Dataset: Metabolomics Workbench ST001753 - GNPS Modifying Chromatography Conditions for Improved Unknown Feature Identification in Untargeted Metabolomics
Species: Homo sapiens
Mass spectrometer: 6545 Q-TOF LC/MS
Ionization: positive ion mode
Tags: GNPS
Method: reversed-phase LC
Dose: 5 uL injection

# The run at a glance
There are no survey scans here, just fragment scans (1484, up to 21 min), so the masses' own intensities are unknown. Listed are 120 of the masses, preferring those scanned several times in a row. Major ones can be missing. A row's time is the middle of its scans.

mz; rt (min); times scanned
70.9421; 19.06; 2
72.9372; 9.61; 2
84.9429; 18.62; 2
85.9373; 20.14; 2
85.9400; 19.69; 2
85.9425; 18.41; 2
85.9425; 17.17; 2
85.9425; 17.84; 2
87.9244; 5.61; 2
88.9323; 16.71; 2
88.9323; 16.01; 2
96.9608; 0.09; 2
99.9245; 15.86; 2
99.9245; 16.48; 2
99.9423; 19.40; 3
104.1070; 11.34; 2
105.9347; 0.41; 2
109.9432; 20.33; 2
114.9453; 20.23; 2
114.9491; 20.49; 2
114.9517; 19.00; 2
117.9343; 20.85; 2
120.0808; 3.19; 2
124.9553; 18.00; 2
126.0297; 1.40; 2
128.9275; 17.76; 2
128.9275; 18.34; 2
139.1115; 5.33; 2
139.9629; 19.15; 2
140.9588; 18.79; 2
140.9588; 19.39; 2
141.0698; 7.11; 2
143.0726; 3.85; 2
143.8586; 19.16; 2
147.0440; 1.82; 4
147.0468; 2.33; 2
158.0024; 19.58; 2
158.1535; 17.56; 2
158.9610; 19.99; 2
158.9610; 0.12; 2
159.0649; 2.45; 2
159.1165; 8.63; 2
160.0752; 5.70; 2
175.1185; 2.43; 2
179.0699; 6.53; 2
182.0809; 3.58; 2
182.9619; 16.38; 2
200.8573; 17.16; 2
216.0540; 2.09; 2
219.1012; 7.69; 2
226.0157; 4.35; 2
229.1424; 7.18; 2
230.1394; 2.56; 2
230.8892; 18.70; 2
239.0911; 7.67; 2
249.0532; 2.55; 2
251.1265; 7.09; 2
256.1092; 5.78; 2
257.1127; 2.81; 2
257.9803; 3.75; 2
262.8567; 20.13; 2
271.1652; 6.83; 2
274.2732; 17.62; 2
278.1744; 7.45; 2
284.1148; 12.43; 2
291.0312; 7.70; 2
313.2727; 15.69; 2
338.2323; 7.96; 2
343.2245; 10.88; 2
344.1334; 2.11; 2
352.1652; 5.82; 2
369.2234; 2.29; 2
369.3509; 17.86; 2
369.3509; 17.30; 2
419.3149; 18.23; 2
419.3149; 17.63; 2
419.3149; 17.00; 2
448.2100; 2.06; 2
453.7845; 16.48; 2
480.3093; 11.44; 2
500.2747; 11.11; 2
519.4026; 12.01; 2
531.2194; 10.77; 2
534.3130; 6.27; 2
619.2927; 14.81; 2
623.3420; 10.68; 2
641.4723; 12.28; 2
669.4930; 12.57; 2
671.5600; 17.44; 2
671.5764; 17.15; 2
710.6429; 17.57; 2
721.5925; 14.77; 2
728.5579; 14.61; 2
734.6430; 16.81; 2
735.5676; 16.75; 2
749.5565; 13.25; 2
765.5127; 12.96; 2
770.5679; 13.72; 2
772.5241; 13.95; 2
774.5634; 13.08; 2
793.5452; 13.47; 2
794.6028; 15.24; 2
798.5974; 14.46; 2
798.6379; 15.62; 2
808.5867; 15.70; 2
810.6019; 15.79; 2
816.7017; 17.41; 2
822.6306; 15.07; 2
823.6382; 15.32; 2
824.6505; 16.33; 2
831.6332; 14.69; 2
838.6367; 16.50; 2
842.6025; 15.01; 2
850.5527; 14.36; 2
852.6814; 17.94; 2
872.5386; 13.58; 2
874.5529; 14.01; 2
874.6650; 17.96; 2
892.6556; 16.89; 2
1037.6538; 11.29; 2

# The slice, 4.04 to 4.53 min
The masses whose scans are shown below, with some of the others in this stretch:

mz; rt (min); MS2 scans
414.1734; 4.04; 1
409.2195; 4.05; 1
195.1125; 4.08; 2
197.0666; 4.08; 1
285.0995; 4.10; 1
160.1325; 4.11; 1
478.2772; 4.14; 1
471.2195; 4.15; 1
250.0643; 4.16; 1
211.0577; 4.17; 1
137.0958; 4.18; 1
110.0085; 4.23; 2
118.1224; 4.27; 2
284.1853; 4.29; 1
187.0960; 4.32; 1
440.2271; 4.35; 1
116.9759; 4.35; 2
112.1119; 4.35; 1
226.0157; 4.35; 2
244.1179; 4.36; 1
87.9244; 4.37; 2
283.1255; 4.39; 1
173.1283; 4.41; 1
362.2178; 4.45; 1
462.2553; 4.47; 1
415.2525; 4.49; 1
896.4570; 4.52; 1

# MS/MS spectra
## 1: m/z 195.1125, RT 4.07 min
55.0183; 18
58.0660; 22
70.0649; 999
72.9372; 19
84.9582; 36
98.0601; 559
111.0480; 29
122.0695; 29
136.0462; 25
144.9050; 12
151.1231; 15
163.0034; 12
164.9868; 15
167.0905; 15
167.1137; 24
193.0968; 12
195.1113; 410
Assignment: Composition C10H15N2O2+; not identified further.
Peak assignments: 70.0649: C4H8N+ (loss of C6H7NO2); 98.0601: C5H8NO+ (loss of C5H7NO); 195.1113: C10H15N2O2+ precursor

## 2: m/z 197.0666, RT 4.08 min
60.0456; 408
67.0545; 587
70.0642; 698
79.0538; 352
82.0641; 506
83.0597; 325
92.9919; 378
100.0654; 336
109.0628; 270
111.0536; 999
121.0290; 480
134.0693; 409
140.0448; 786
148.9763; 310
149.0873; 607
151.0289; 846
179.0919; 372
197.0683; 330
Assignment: Ion formula probably C7H9N4O3+. This spectrum alone may not be enough to confirm it.

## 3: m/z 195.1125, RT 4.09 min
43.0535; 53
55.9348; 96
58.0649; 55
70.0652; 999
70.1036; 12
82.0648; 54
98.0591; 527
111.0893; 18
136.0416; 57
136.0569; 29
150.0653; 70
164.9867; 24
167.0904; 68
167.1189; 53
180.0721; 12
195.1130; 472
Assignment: Composition C10H15N2O2+; not identified further.
Peak assignments: 43.0535: C3H7+ (loss of C7H8N2O2); 58.0649: C3H8N+ (loss of C7H7NO2); 70.0652: C4H8N+ (loss of C6H7NO2); 82.0648: C5H8N+ (loss of C5H7NO2); 98.0591: C5H8NO+ (loss of C5H7NO); 195.1130: C10H15N2O2+ precursor

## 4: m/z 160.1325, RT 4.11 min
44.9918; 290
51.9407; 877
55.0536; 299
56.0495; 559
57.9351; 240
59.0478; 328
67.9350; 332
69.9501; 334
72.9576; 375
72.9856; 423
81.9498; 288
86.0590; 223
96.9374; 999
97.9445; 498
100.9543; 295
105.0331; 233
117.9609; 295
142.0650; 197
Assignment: Ion formula probably C8H18NO2+. Some main peaks are unassigned, so the spectrum may be mixed.

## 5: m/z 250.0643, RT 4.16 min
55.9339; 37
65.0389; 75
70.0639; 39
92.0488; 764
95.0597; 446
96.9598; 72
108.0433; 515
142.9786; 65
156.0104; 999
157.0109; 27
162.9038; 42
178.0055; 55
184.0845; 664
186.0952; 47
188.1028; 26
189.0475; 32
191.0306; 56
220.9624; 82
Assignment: [M+H]+ of Sulfapyridine (C11H11N3O2S); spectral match. Nc1ccc(S(=O)(=O)Nc2ccccn2)cc1 Isomers are not excluded.
Peak assignments: 65.0389: C5H5+ (loss of C6H7N3O2S); 92.0488: C6H6N+ (*c1ccc(N)cc1); 95.0597: C5H7N2+ (*Nc1ccccn1); 108.0433: C6H6NO+ (loss of C5H6N2OS); 156.0104: C6H6NO2S+ (*S(=O)(=O)c1ccc(N)cc1)

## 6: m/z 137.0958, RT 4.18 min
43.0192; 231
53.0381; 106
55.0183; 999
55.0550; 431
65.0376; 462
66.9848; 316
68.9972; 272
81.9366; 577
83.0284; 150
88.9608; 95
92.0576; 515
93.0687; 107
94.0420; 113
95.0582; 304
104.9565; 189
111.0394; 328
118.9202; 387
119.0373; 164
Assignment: Ion formula probably C9H13O+. Some main peaks are unassigned, so the spectrum may be mixed.

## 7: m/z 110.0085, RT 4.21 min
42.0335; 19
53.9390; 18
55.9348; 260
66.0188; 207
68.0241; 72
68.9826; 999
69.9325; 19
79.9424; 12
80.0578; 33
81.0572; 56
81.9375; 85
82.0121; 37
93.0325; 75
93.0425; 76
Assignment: Likely inorganic or metal-containing ion.

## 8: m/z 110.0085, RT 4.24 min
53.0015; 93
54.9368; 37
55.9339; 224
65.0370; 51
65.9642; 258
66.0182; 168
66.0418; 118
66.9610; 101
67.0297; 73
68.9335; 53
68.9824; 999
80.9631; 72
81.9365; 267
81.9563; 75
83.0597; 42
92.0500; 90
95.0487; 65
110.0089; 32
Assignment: Likely inorganic or metal-containing ion.

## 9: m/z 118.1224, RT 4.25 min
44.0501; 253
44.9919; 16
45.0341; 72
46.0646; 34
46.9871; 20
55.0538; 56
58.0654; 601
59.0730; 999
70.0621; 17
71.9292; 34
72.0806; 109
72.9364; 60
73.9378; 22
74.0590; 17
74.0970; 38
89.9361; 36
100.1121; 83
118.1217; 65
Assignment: Tentatively N,N-Diethylethanolamine, CCN(CC)CCO or a related isomer (C6H15NO, [M+H]+). Likely class: Organonitrogen compounds.
Peak assignments: 44.0501: C2H6N+ (loss of C4H10O); 45.0341: C2H5O+ (loss of C4H11N); 55.0538: C4H7+; 58.0654: C3H8N+ (loss of C3H8O); 72.0806: C4H10N+ (loss of C2H6O); 100.1121: C6H14N+ (loss of H2O); 118.1217: C6H16NO+ precursor
Structure candidates for C6H15NO [M+H]+, most likely first: 0.40 N,N-Diethylethanolamine, CCN(CC)CCO; 0.60 not listed

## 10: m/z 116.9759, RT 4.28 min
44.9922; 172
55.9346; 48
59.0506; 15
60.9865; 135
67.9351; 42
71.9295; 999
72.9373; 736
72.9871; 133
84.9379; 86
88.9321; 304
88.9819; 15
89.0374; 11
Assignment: Likely inorganic or metal-containing ion.

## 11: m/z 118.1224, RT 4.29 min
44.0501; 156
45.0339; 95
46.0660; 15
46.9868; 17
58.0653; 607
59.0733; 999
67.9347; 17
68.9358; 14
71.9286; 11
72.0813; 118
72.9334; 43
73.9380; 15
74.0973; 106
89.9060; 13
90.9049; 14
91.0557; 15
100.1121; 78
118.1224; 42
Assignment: Composition C6H16NO+; not identified further. Likely class: Organonitrogen compounds.
Peak assignments: 44.0501: C2H6N+ (loss of C4H10O); 45.0339: C2H5O+ (loss of C4H11N); 58.0653: C3H8N+ (loss of C3H8O); 72.0813: C4H10N+ (loss of C2H6O); 100.1121: C6H14N+ (loss of H2O); 118.1224: C6H16NO+ precursor

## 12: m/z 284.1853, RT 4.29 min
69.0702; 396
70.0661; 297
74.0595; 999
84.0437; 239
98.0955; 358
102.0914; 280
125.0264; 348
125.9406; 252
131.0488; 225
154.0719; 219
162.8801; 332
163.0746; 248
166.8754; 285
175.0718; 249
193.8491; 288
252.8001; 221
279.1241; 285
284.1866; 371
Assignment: Composition C15H26NO4+; not identified further.

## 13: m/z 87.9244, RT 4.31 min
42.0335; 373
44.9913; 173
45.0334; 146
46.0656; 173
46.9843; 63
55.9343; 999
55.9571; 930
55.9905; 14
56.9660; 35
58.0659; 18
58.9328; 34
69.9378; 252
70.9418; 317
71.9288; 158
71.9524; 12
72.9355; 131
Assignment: Likely inorganic or metal-containing ion.

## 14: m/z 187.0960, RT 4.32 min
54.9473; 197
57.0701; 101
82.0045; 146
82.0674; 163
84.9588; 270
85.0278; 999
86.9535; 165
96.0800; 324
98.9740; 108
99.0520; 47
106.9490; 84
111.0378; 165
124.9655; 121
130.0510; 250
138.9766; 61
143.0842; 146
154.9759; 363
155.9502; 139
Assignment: Ion formula probably C9H15O4+. Some main peaks are unassigned, so the spectrum may be mixed.

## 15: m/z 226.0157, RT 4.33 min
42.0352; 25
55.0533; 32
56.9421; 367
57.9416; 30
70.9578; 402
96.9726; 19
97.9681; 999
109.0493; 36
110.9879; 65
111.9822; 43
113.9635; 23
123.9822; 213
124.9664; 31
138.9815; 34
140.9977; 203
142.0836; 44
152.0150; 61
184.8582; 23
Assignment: Likely inorganic or metal-containing ion.

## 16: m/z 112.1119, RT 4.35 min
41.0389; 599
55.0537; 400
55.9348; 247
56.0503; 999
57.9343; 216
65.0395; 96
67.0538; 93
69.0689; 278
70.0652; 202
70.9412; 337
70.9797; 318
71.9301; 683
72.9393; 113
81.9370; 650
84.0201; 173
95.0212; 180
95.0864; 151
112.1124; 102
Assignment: Composition C7H14N+; not identified further. This ion alone may not settle the call. Some main peaks are unassigned, so the spectrum may be mixed.

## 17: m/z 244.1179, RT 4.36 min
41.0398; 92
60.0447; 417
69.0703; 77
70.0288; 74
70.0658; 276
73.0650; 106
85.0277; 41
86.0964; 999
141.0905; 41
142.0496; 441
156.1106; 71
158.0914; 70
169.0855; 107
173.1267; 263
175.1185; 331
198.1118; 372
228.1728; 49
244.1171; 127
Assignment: Ion formula probably C11H18NO5+. Likely class: Carboxylic acids and derivatives.
Peak assignments: 60.0447: C2H6NO+ (loss of C9H12O4); 69.0703: C5H9+ (loss of C6H9NO5); 70.0288: C3H4NO+ (loss of C8H14O4); 70.0658: C4H8N+ (loss of C7H10O5); 73.0650: C4H9O+ (loss of C7H9NO4); 85.0277: C4H5O2+ (loss of C7H13NO3); 86.0964: C5H12N+ (loss of C6H6O5); 141.0905: C8H13O2+ (loss of C3H5NO3); 142.0496: C6H8NO3+ (loss of C5H10O2); 169.0855: C9H13O3+ (loss of C2H5NO2); 198.1118: C10H16NO3+ (loss of CH2O2); 244.1171: C11H18NO5+ precursor

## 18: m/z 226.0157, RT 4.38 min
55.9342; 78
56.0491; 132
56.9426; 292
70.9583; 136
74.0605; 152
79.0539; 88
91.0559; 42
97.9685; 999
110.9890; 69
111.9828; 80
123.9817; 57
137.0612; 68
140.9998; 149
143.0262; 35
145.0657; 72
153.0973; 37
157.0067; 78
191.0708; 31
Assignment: Likely inorganic or metal-containing ion.

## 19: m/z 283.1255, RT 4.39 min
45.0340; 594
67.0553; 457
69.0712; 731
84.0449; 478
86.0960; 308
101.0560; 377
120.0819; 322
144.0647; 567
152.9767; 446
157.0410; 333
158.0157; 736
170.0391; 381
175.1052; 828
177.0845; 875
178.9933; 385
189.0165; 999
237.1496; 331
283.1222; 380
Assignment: By mass alone: 144.0647 C6H10NO3+, 86.0960 C5H12N+, 84.0449 C4H6NO+, 45.0340 C2H5O+.

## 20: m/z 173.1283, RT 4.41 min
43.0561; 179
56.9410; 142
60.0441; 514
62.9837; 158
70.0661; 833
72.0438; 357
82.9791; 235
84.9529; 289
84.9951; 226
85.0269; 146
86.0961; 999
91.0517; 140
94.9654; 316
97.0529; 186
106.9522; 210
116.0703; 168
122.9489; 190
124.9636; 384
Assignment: C8H17N2O2+; most likely C8H16N2O2 as [M+H]+. No structure assigned.

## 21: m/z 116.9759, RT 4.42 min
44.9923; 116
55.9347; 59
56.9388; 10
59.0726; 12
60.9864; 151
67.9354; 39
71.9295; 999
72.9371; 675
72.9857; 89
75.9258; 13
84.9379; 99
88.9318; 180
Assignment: Likely inorganic or metal-containing ion.

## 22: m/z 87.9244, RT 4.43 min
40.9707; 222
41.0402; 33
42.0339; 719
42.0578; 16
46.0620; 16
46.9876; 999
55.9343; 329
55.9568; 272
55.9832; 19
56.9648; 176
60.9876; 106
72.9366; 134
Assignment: Likely inorganic or metal-containing ion.

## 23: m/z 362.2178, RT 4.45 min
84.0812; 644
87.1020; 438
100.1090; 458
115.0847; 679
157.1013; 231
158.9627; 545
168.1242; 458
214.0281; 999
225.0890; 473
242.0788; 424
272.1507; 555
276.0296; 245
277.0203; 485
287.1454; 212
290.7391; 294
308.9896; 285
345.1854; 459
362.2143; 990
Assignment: By mass alone: 157.1013 C12H13+, 84.0812 C5H10N+.

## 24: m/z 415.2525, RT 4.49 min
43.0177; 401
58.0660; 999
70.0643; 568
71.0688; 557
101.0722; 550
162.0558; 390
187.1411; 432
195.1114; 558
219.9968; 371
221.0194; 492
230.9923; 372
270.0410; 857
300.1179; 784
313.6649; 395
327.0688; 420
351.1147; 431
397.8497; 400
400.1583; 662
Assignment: By mass alone: 70.0643 C4H8N+, 43.0177 C2H3O+.

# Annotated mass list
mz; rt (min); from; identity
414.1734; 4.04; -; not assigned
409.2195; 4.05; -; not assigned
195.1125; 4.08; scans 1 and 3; C10H15N2O2+
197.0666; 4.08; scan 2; tentatively C7H9N4O3+
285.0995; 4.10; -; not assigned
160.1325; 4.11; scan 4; tentatively C8H18NO2+ (the spectrum may be mixed)
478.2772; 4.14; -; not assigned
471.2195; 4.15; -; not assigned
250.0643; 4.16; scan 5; putatively Sulfapyridine, C11H11N3O2S [M+H]+, often an added standard
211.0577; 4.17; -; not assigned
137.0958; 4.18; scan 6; tentatively C9H13O+ (the spectrum may be mixed)
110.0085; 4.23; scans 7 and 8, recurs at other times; probably an inorganic or metal-containing ion (perhaps background, or a peak's tail)
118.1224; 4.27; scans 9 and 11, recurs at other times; tentatively N,N-Diethylethanolamine or an isomer, C6H15NO [M+H]+, usually a lab contaminant (perhaps background, or a peak's tail)
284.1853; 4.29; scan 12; probably C15H26NO4+
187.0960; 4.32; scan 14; tentatively C9H15O4+ (the spectrum may be mixed)
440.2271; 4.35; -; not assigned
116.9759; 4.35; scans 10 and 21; probably an inorganic or metal-containing ion
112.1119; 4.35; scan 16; probably C7H14N+ (the spectrum may be mixed)
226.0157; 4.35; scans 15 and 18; probably an inorganic or metal-containing ion
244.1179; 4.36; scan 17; tentatively C11H18NO5+
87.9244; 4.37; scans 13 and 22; probably an inorganic or metal-containing ion
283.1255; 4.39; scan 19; not assigned
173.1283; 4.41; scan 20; probably C8H16N2O2 [M+H]+
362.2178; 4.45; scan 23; not assigned
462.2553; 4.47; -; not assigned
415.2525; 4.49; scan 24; not assigned
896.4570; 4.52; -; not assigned